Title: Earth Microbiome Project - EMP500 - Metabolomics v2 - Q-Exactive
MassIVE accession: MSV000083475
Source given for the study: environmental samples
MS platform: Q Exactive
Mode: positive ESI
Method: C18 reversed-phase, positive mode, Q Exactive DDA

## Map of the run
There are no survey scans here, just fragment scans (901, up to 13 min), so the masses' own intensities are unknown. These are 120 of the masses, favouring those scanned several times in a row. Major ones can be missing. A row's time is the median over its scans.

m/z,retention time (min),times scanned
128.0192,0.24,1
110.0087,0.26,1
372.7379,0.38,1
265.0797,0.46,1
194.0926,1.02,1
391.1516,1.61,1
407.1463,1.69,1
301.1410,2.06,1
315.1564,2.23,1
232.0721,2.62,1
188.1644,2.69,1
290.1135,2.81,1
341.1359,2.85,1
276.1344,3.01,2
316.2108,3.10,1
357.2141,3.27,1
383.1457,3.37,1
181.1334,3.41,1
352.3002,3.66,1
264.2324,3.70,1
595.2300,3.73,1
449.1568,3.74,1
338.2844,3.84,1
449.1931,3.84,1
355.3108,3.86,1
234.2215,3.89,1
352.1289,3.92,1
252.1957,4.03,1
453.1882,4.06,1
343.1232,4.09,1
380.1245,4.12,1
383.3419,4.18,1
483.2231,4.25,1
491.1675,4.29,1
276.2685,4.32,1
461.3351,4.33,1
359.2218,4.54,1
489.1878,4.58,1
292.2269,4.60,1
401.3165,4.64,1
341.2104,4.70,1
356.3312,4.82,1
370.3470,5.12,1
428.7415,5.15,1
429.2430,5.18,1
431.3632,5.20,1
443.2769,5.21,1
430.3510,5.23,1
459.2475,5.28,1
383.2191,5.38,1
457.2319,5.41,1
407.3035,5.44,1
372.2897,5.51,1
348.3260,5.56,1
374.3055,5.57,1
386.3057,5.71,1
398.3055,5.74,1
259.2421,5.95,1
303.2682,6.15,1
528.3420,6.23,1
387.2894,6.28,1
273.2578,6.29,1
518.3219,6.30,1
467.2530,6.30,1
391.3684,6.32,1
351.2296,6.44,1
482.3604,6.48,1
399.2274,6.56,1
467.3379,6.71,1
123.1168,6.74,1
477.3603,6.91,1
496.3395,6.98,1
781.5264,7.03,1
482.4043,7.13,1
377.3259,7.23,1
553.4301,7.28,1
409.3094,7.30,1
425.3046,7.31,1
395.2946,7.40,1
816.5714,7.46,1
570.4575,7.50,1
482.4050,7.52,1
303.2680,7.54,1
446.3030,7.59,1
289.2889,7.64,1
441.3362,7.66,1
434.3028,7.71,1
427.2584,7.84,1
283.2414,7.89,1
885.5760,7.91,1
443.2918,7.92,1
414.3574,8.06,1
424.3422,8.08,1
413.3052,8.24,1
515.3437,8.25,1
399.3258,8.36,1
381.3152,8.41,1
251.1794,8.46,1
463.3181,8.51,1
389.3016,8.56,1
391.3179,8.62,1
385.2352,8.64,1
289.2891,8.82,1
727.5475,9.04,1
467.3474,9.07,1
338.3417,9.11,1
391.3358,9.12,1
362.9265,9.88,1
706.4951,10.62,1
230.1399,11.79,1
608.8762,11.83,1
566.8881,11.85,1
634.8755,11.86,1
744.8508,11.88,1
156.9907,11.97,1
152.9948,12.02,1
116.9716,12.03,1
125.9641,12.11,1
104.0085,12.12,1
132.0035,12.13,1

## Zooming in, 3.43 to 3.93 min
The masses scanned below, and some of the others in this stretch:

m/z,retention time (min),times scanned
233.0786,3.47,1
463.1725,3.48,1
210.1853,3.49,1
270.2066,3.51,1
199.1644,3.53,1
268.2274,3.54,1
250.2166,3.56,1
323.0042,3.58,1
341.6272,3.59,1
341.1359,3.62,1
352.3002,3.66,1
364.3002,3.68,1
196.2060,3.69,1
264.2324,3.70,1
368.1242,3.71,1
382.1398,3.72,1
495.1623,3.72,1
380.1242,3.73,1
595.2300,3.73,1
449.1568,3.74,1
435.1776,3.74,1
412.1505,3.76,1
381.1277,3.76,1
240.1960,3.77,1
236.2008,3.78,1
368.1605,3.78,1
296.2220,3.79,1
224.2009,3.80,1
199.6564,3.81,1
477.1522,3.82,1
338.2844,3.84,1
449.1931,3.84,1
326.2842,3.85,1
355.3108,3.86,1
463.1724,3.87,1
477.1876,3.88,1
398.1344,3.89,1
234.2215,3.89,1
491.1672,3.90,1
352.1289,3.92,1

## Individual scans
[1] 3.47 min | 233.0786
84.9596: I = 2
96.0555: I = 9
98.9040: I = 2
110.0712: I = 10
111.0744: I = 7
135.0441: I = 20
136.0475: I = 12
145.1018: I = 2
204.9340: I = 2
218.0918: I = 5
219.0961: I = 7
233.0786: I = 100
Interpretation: C11H14NaO4+; most likely C11H14O4 as [M+Na]+. No structure assigned. This scan alone may not settle the call.
Assigned peaks: 135.0441 = C8H7O2+ loss of C3H7NaO2 | 233.0786 = C11H14NaO4+ precursor

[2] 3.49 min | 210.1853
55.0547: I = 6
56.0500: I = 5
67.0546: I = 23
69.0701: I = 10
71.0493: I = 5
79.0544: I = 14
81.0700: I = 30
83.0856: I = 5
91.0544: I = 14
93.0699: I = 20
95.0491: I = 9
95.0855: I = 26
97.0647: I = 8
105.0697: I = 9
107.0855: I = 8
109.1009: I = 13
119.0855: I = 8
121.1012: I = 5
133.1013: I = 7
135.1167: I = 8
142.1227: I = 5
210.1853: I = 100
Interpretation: C13H24NO+; most likely C13H23NO as [M+H]+. No structure assigned.
Assigned peaks: 55.0547 = C4H7+ | 56.0500 = C3H6N+ | 67.0546 = C5H7+ | 69.0701 = C5H9+ | 71.0493 = C4H7O+ | 79.0544 = C6H7+ | 81.0700 = C6H9+ | 83.0856 = C6H11+ | 91.0544 = C7H7+ | 93.0699 = C7H9+ | 95.0491 = C6H7O+ | 95.0855 = C7H11+ | 97.0647 = C6H9O+ | 105.0697 = C8H9+ | 107.0855 = C8H11+ | 109.1009 = C8H13+ | 133.1013 = C10H13+ | 135.1167 = C10H15+ loss of C3H9NO | 142.1227 = C8H16NO+ loss of C5H8 | 210.1853 = C13H24NO+ precursor

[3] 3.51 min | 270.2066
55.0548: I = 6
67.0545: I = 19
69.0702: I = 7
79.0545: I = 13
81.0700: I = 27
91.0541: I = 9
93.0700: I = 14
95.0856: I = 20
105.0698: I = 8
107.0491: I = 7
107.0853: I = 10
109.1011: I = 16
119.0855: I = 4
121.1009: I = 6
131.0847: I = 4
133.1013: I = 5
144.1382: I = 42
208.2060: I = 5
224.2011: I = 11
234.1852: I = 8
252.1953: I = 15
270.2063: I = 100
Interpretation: Ion formula C15H28NO3+; adduct and structure open.
Assigned peaks: 55.0548 = C4H7+ | 67.0545 = C5H7+ | 69.0702 = C5H9+ | 79.0545 = C6H7+ | 81.0700 = C6H9+ | 91.0541 = C7H7+ | 93.0700 = C7H9+ | 95.0856 = C7H11+ | 105.0698 = C8H9+ | 107.0491 = C7H7O+ | 107.0853 = C8H11+ | 109.1011 = C8H13+ | 119.0855 = C9H11+ | 131.0847 = C10H11+ | 133.1013 = C10H13+ | 144.1382 = C8H18NO+ | 208.2060 = C14H26N+ loss of CH2O3 | 224.2011 = C14H26NO+ loss of CH2O2 | 234.1852 = C15H24NO+ loss of 2 H2O | 252.1953 = C15H26NO2+ loss of H2O | 270.2063 = C15H28NO3+ precursor

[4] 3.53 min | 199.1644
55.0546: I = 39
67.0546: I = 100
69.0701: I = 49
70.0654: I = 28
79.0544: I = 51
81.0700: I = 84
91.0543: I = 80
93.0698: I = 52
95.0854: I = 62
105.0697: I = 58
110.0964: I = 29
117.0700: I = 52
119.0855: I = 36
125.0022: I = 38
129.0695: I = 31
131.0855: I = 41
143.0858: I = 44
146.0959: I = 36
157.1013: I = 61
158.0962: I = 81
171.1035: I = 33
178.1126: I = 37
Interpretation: Formula: undetermined. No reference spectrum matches.

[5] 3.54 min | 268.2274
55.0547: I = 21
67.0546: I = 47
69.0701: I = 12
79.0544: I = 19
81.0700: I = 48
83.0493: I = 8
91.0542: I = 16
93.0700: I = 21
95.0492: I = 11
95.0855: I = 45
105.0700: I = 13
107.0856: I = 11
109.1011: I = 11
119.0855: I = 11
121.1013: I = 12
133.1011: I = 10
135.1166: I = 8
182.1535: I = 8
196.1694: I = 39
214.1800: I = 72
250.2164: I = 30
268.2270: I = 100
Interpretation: Ion formula C16H30NO2+; adduct and structure open.
Assigned peaks: 55.0547 = C4H7+ | 67.0546 = C5H7+ | 69.0701 = C5H9+ | 79.0544 = C6H7+ | 81.0700 = C6H9+ | 83.0493 = C5H7O+ | 91.0542 = C7H7+ | 93.0700 = C7H9+ | 95.0492 = C6H7O+ | 95.0855 = C7H11+ | 105.0700 = C8H9+ | 107.0856 = C8H11+ | 109.1011 = C8H13+ | 119.0855 = C9H11+ | 133.1011 = C10H13+ | 135.1166 = C10H15+ | 182.1535 = C11H20NO+ loss of C5H10O | 196.1694 = C12H22NO+ loss of C4H8O | 214.1800 = C12H24NO2+ loss of C4H6 | 250.2164 = C16H28NO+ loss of H2O | 268.2270 = C16H30NO2+ precursor

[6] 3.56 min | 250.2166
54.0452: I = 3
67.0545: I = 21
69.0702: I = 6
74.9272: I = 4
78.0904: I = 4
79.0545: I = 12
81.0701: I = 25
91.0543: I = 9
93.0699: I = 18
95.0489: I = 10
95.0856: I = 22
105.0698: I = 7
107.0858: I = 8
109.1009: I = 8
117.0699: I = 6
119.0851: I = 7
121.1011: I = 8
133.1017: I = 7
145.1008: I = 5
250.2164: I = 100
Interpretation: Ion formula C16H28NO+; adduct and structure open.
Assigned peaks: 67.0545 = C5H7+ | 69.0702 = C5H9+ | 79.0545 = C6H7+ | 81.0701 = C6H9+ | 91.0543 = C7H7+ | 93.0699 = C7H9+ | 95.0489 = C6H7O+ | 95.0856 = C7H11+ | 105.0698 = C8H9+ | 107.0858 = C8H11+ | 109.1009 = C8H13+ | 117.0699 = C9H9+ | 119.0851 = C9H11+ | 133.1017 = C10H13+ | 250.2164 = C16H28NO+ precursor

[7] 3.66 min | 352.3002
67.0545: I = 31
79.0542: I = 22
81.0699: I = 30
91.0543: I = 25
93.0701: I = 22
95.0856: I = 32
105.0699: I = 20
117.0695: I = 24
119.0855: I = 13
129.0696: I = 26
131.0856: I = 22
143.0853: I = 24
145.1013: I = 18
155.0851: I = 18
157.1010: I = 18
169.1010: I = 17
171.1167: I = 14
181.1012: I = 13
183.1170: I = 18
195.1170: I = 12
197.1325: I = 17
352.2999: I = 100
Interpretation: The ion is best explained as C25H38N+.
Assigned peaks: 67.0545 = C5H7+ | 79.0542 = C6H7+ | 81.0699 = C6H9+ | 91.0543 = C7H7+ | 93.0701 = C7H9+ | 95.0856 = C7H11+ | 105.0699 = C8H9+ | 117.0695 = C9H9+ | 119.0855 = C9H11+ | 129.0696 = C10H9+ | 131.0856 = C10H11+ | 143.0853 = C11H11+ | 145.1013 = C11H13+ | 155.0851 = C12H11+ | 157.1010 = C12H13+ | 169.1010 = C13H13+ | 171.1167 = C13H15+ | 181.1012 = C14H13+ | 183.1170 = C14H15+ | 195.1170 = C15H15+ | 197.1325 = C15H17+ | 352.2999 = C25H38N+ precursor

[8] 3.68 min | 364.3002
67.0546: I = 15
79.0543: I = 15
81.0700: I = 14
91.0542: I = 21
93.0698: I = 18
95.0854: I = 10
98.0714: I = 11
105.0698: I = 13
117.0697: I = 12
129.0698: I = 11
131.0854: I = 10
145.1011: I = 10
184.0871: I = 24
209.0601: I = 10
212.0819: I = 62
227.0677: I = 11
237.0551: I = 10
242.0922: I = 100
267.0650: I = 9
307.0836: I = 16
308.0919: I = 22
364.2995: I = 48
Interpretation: Fragments with one fitting formula: 145.1011 C11H13+, 131.0854 C10H11+, 129.0698 C10H9+, 117.0697 C9H9+, 105.0698 C8H9+, 98.0714 C4H8N3+, 95.0854 C7H11+, 93.0698 C7H9+, 91.0542 C7H7+, 81.0700 C6H9+, 79.0543 C6H7+, 67.0546 C5H7+. Formula: undetermined. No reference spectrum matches.

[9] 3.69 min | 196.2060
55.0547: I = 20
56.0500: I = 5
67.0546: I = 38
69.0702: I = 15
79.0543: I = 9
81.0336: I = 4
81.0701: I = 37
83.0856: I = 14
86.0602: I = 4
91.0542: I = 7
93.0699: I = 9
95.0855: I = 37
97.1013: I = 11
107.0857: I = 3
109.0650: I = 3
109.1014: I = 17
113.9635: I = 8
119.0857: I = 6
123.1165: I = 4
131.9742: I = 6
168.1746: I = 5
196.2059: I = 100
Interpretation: Ion formula C13H26N+; adduct and structure open.
Assigned peaks: 55.0547 = C4H7+ | 56.0500 = C3H6N+ | 67.0546 = C5H7+ | 69.0702 = C5H9+ | 79.0543 = C6H7+ | 81.0701 = C6H9+ | 83.0856 = C6H11+ | 93.0699 = C7H9+ | 95.0855 = C7H11+ | 97.1013 = C7H13+ loss of C6H13N | 107.0857 = C8H11+ | 109.1014 = C8H13+ loss of C5H13N | 123.1165 = C9H15+ loss of C4H11N | 168.1746 = C11H22N+ loss of C2H4 | 196.2059 = C13H26N+ precursor

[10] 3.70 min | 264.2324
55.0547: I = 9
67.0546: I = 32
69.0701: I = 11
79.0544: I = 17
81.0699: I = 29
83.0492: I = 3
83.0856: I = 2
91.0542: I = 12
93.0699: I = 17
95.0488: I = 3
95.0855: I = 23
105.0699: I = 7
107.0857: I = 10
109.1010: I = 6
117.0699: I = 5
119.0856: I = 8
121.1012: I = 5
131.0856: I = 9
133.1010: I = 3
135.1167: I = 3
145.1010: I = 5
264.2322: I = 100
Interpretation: Ion formula C17H30NO+; adduct and structure open.
Assigned peaks: 55.0547 = C4H7+ | 67.0546 = C5H7+ | 69.0701 = C5H9+ | 79.0544 = C6H7+ | 81.0699 = C6H9+ | 83.0492 = C5H7O+ | 83.0856 = C6H11+ | 91.0542 = C7H7+ | 93.0699 = C7H9+ | 95.0488 = C6H7O+ | 95.0855 = C7H11+ | 105.0699 = C8H9+ | 107.0857 = C8H11+ | 109.1010 = C8H13+ | 117.0699 = C9H9+ | 119.0856 = C9H11+ | 131.0856 = C10H11+ | 133.1010 = C10H13+ | 135.1167 = C10H15+ | 145.1010 = C11H13+ | 264.2322 = C17H30NO+ precursor

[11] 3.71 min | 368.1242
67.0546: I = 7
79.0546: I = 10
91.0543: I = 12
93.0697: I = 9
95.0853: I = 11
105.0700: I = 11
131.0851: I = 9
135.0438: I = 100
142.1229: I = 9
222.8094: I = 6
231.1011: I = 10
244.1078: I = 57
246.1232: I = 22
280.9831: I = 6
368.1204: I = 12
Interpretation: Ion formula probably C19H18N3O5+. This ion alone may not settle the call.
Assigned peaks: 67.0546 = C5H7+ | 79.0546 = C6H7+ | 91.0543 = C7H7+ | 93.0697 = C7H9+ | 95.0853 = C7H11+ | 105.0700 = C8H9+ | 131.0851 = C10H11+ | 135.0438 = C8H7O2+ | 231.1011 = C14H15O3+ | 244.1078 = C13H14N3O2+ | 368.1204 = C19H18N3O5+ precursor

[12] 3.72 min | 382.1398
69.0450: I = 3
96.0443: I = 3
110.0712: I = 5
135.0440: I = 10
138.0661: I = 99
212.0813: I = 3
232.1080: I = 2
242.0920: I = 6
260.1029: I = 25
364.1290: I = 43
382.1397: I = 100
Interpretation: C20H20N3O5+; most likely C20H19N3O5 as [M+H]+. No structure assigned. Class: Benzodioxoles.
Assigned peaks: 110.0712 = C5H8N3+ | 135.0440 = C8H7O2+ | 138.0661 = C6H8N3O+ | 242.0920 = C13H12N3O2+ | 260.1029 = C13H14N3O3+ | 364.1290 = C20H18N3O4+ loss of H2O | 382.1397 = C20H20N3O5+ precursor

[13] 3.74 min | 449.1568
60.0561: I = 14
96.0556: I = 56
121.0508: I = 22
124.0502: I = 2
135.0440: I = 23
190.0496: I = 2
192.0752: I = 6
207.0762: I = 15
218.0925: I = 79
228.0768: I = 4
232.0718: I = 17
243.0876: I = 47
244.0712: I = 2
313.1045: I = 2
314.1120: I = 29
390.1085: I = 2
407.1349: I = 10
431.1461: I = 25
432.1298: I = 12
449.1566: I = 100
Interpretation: C22H21N6O5+; most likely C22H20N6O5 as [M+H]+. No structure assigned.
Assigned peaks: 96.0556 = C4H6N3+ | 121.0508 = C5H5N4+ | 135.0440 = C8H7O2+ | 207.0762 = C10H11N2O3+ | 218.0925 = C11H12N3O2+ | 228.0768 = C12H10N3O2+ | 232.0718 = C11H10N3O3+ | 243.0876 = C12H11N4O2+ | 314.1120 = C14H14N6O3+• | 407.1349 = C21H19N4O5+ loss of CH2N2 | 431.1461 = C22H19N6O4+ loss of H2O | 432.1298 = C22H18N5O5+ loss of NH3 | 449.1566 = C22H21N6O5+ precursor

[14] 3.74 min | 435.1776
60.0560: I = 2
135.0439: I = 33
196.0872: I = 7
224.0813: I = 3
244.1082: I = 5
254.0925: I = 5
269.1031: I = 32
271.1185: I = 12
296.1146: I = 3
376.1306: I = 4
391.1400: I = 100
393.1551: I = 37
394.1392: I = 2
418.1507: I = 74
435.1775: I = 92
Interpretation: Ion formula C22H23N6O4+; adduct and structure open.
Assigned peaks: 135.0439 = C8H7O2+ | 196.0872 = C12H10N3+ | 244.1082 = C13H14N3O2+ | 254.0925 = C14H12N3O2+ | 269.1031 = C14H13N4O2+ | 271.1185 = C14H15N4O2+ | 391.1400 = C21H19N4O4+ loss of CH4N2 | 393.1551 = C21H21N4O4+ loss of CH2N2 | 418.1507 = C22H20N5O4+ loss of NH3 | 435.1775 = C22H23N6O4+ precursor

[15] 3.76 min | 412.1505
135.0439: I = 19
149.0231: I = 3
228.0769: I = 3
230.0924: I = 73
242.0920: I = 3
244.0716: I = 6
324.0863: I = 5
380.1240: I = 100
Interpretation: C21H22N3O6+ fits the precursor's mass; [M+H]+ of C21H21N3O6. Structure not assigned.
Assigned peaks: 135.0439 = C8H7O2+ | 230.0924 = C12H12N3O2+ | 244.0716 = C12H10N3O3+ | 324.0863 = C18H14NO5+ loss of C3H8N2O | 380.1240 = C20H18N3O5+ loss of CH4O

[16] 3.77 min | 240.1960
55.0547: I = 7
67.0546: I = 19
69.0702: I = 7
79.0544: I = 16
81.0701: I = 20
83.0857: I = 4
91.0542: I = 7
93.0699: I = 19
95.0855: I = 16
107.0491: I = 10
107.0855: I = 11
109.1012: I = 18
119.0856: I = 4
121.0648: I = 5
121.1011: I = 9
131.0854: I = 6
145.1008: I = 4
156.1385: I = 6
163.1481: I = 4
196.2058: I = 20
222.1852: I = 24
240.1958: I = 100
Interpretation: Ion formula C14H26NO2+; adduct and structure open.
Assigned peaks: 55.0547 = C4H7+ | 67.0546 = C5H7+ | 69.0702 = C5H9+ | 79.0544 = C6H7+ | 81.0701 = C6H9+ | 83.0857 = C6H11+ | 91.0542 = C7H7+ | 93.0699 = C7H9+ | 95.0855 = C7H11+ | 107.0491 = C7H7O+ | 107.0855 = C8H11+ | 109.1012 = C8H13+ | 119.0856 = C9H11+ | 121.0648 = C8H9O+ | 131.0854 = C10H11+ | 145.1008 = C11H13+ | 156.1385 = C9H18NO+ loss of C5H8O | 163.1481 = C12H19+ loss of C2H7NO2 | 196.2058 = C13H26N+ loss of CO2 | 222.1852 = C14H24NO+ loss of H2O | 240.1958 = C14H26NO2+ precursor

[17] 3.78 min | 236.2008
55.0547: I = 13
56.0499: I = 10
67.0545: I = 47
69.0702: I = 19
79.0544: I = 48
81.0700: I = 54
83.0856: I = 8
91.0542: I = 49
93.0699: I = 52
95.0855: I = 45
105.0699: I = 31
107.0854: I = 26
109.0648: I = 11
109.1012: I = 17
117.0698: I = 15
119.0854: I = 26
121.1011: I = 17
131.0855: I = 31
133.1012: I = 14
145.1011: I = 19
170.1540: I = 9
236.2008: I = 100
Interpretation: Ion formula C15H26NO+; adduct and structure open.
Assigned peaks: 55.0547 = C4H7+ | 56.0499 = C3H6N+ | 67.0545 = C5H7+ | 69.0702 = C5H9+ | 79.0544 = C6H7+ | 81.0700 = C6H9+ | 83.0856 = C6H11+ | 91.0542 = C7H7+ | 93.0699 = C7H9+ | 95.0855 = C7H11+ | 105.0699 = C8H9+ | 107.0854 = C8H11+ | 109.0648 = C7H9O+ | 109.1012 = C8H13+ | 117.0698 = C9H9+ | 119.0854 = C9H11+ | 133.1012 = C10H13+ | 170.1540 = C10H20NO+ loss of C5H6 | 236.2008 = C15H26NO+ precursor

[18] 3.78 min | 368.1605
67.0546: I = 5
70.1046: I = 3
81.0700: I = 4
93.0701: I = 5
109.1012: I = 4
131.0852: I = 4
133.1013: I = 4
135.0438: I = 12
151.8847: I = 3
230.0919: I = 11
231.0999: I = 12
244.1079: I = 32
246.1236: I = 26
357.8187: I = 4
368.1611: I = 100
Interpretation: C20H22N3O4+; most likely C20H21N3O4 as [M+H]+. No structure assigned. Class: Benzodioxoles.
Assigned peaks: 67.0546 = C5H7+ | 81.0700 = C6H9+ | 93.0701 = C7H9+ | 109.1012 = C8H13+ | 131.0852 = C10H11+ | 133.1013 = C10H13+ | 135.0438 = C8H7O2+ | 230.0919 = C12H12N3O2+ | 231.0999 = C12H13N3O2+• | 244.1079 = C13H14N3O2+ | 246.1236 = C13H16N3O2+ | 368.1611 = C20H22N3O4+ precursor

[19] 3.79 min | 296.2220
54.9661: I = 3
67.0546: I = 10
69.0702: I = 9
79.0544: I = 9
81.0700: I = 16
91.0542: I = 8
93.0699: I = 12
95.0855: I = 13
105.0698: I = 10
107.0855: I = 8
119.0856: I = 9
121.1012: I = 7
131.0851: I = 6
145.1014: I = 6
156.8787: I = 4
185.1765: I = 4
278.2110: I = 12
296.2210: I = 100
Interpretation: Ion formula C17H30NO3+; adduct and structure open.
Assigned peaks: 67.0546 = C5H7+ | 69.0702 = C5H9+ | 79.0544 = C6H7+ | 81.0700 = C6H9+ | 91.0542 = C7H7+ | 93.0699 = C7H9+ | 95.0855 = C7H11+ | 105.0698 = C8H9+ | 107.0855 = C8H11+ | 119.0856 = C9H11+ | 131.0851 = C10H11+ | 145.1014 = C11H13+ | 278.2110 = C17H28NO2+ loss of H2O | 296.2210 = C17H30NO3+ precursor

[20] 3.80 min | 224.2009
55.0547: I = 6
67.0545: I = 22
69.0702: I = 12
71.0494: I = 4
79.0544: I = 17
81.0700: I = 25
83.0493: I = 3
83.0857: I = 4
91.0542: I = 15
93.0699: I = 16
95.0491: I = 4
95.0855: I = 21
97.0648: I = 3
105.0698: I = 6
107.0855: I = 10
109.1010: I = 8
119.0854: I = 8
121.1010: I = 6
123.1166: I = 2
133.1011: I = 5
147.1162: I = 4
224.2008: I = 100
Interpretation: Ion formula C14H26NO+; adduct and structure open.
Assigned peaks: 55.0547 = C4H7+ | 67.0545 = C5H7+ | 69.0702 = C5H9+ | 71.0494 = C4H7O+ | 79.0544 = C6H7+ | 81.0700 = C6H9+ | 83.0493 = C5H7O+ | 83.0857 = C6H11+ | 91.0542 = C7H7+ | 93.0699 = C7H9+ | 95.0491 = C6H7O+ | 95.0855 = C7H11+ | 97.0648 = C6H9O+ | 105.0698 = C8H9+ | 107.0855 = C8H11+ | 109.1010 = C8H13+ | 119.0854 = C9H11+ | 123.1166 = C9H15+ | 147.1162 = C11H15+ | 224.2008 = C14H26NO+ precursor

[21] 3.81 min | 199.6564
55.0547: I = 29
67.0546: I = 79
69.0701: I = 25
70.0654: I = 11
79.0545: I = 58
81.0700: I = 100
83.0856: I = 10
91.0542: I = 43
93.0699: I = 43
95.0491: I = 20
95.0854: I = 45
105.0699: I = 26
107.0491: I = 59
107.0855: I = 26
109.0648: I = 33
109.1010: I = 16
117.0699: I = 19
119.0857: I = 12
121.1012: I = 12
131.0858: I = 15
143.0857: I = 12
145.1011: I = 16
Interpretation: Formula: undetermined. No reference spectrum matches.

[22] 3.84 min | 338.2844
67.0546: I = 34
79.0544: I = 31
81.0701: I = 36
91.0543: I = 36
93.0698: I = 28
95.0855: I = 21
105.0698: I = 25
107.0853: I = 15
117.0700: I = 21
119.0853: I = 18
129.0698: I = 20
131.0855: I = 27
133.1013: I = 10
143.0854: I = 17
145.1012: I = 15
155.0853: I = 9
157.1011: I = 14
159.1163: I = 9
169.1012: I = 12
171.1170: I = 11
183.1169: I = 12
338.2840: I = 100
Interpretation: Precursor ion composition C24H36N+; no structure assigned.
Assigned peaks: 67.0546 = C5H7+ | 79.0544 = C6H7+ | 81.0701 = C6H9+ | 91.0543 = C7H7+ | 93.0698 = C7H9+ | 95.0855 = C7H11+ | 105.0698 = C8H9+ | 107.0853 = C8H11+ | 117.0700 = C9H9+ | 119.0853 = C9H11+ | 129.0698 = C10H9+ | 131.0855 = C10H11+ | 133.1013 = C10H13+ | 143.0854 = C11H11+ | 145.1012 = C11H13+ | 155.0853 = C12H11+ | 157.1011 = C12H13+ | 159.1163 = C12H15+ | 169.1012 = C13H13+ | 171.1170 = C13H15+ | 183.1169 = C14H15+ | 338.2840 = C24H36N+ precursor

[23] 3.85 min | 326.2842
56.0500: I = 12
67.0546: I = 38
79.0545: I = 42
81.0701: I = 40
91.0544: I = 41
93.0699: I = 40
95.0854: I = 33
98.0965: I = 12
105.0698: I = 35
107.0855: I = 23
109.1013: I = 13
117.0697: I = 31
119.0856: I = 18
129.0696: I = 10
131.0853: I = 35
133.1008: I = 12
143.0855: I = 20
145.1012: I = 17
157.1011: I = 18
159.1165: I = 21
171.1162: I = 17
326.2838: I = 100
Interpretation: Ion formula C23H36N+; adduct and structure open.
Assigned peaks: 56.0500 = C3H6N+ | 67.0546 = C5H7+ | 79.0545 = C6H7+ | 81.0701 = C6H9+ | 91.0544 = C7H7+ | 93.0699 = C7H9+ | 95.0854 = C7H11+ | 98.0965 = C6H12N+ | 105.0698 = C8H9+ | 107.0855 = C8H11+ | 109.1013 = C8H13+ | 117.0697 = C9H9+ | 119.0856 = C9H11+ | 129.0696 = C10H9+ | 131.0853 = C10H11+ | 133.1008 = C10H13+ | 143.0855 = C11H11+ | 145.1012 = C11H13+ | 157.1011 = C12H13+ | 159.1165 = C12H15+ | 171.1162 = C13H15+ | 326.2838 = C23H36N+ precursor

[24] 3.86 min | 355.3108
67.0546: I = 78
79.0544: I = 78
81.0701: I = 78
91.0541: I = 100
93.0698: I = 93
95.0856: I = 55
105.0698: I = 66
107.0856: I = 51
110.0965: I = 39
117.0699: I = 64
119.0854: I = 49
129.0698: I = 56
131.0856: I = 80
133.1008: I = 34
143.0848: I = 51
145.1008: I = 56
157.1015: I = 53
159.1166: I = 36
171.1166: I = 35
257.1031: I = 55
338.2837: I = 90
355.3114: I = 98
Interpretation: Best formula C24H38N2 as [M+H]+; not identified further.
Assigned peaks: 67.0546 = C5H7+ | 79.0544 = C6H7+ | 81.0701 = C6H9+ | 91.0541 = C7H7+ | 93.0698 = C7H9+ | 95.0856 = C7H11+ | 105.0698 = C8H9+ | 107.0856 = C8H11+ | 110.0965 = C7H12N+ | 117.0699 = C9H9+ | 119.0854 = C9H11+ | 129.0698 = C10H9+ | 131.0856 = C10H11+ | 133.1008 = C10H13+ | 143.0848 = C11H11+ | 145.1008 = C11H13+ | 157.1015 = C12H13+ | 159.1166 = C12H15+ | 171.1166 = C13H15+ | 338.2837 = C24H36N+ loss of NH3 | 355.3114 = C24H39N2+ precursor

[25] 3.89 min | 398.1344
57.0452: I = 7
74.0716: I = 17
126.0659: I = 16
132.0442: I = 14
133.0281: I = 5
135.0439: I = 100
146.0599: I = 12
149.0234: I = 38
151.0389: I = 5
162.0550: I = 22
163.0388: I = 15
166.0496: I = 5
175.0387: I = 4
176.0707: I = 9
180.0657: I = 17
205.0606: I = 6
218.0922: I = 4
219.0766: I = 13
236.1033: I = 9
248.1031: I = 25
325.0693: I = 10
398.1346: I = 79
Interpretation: Ion formula probably C20H20N3O6+.
Assigned peaks: 57.0452 = C2H5N2+ | 126.0659 = C5H8N3O+ | 132.0442 = C8H6NO+ | 133.0281 = C8H5O2+ | 135.0439 = C8H7O2+ | 146.0599 = C9H8NO+ | 149.0234 = C8H5O3+ | 151.0389 = C8H7O3+ | 162.0550 = C9H8NO2+ | 163.0388 = C9H7O3+ | 166.0496 = C8H8NO3+ | 175.0387 = C10H7O3+ | 176.0707 = C10H10NO2+ | 180.0657 = C9H10NO3+ | 205.0606 = C10H9N2O3+ | 219.0766 = C11H11N2O3+ | 236.1033 = C11H14N3O3+ | 248.1031 = C12H14N3O3+ | 325.0693 = C16H11N3O5+• | 398.1346 = C20H20N3O6+ precursor

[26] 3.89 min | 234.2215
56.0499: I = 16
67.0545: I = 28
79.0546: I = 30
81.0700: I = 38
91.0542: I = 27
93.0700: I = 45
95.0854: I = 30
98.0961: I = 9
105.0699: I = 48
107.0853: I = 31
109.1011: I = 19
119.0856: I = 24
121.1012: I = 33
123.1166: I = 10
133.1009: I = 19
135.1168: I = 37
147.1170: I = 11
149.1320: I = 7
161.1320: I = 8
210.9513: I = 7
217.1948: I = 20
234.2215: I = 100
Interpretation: Ion formula C16H28N+; adduct and structure open.
Assigned peaks: 56.0499 = C3H6N+ | 67.0545 = C5H7+ | 79.0546 = C6H7+ | 81.0700 = C6H9+ | 91.0542 = C7H7+ | 93.0700 = C7H9+ | 95.0854 = C7H11+ | 98.0961 = C6H12N+ | 105.0699 = C8H9+ | 107.0853 = C8H11+ | 109.1011 = C8H13+ | 119.0856 = C9H11+ | 123.1166 = C9H15+ | 133.1009 = C10H13+ | 135.1168 = C10H15+ loss of C6H13N | 147.1170 = C11H15+ loss of C5H13N | 149.1320 = C11H17+ loss of C5H11N | 161.1320 = C12H17+ loss of C4H11N | 217.1948 = C16H25+ loss of NH3 | 234.2215 = C16H28N+ precursor

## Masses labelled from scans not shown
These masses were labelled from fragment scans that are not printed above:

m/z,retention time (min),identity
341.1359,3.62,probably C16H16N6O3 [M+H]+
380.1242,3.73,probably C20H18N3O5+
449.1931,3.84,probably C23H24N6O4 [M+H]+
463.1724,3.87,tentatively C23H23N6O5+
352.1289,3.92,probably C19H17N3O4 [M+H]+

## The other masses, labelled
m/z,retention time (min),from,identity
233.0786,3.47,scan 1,probably C11H14O4 [M+Na]+
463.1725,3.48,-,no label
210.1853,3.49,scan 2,probably C13H23NO [M+H]+
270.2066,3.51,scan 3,C15H28NO3+
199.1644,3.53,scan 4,no label
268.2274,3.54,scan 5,C16H30NO2+
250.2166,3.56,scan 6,C16H28NO+
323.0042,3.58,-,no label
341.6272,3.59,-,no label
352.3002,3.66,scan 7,C25H38N+
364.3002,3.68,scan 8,no label
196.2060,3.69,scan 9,C13H26N+
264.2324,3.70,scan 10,C17H30NO+
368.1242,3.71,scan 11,tentatively C19H18N3O5+
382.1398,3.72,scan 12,probably C20H19N3O5 [M+H]+
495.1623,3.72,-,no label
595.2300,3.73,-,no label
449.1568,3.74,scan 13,probably C22H20N6O5 [M+H]+
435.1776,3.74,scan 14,C22H23N6O4+
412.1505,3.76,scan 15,probably C21H21N3O6 [M+H]+
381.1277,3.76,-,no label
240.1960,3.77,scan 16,C14H26NO2+
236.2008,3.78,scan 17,C15H26NO+
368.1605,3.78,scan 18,probably C20H21N3O4 [M+H]+
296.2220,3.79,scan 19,C17H30NO3+
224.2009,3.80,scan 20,C14H26NO+
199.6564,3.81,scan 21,no label
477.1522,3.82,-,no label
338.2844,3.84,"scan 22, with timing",probably [M+H-NH3]+ of the molecule that gives 355.3108 (C24H38N2)
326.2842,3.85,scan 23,C23H36N+
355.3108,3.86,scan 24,probably C24H38N2 [M+H]+
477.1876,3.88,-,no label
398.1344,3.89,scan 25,tentatively C20H20N3O6+
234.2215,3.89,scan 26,C16H28N+
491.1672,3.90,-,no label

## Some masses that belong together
- At 3.86 min, 2 masses probably come from one molecule, C24H38N2: 355.3108 [M+H]+ and 338.2844 [M+H-NH3]+.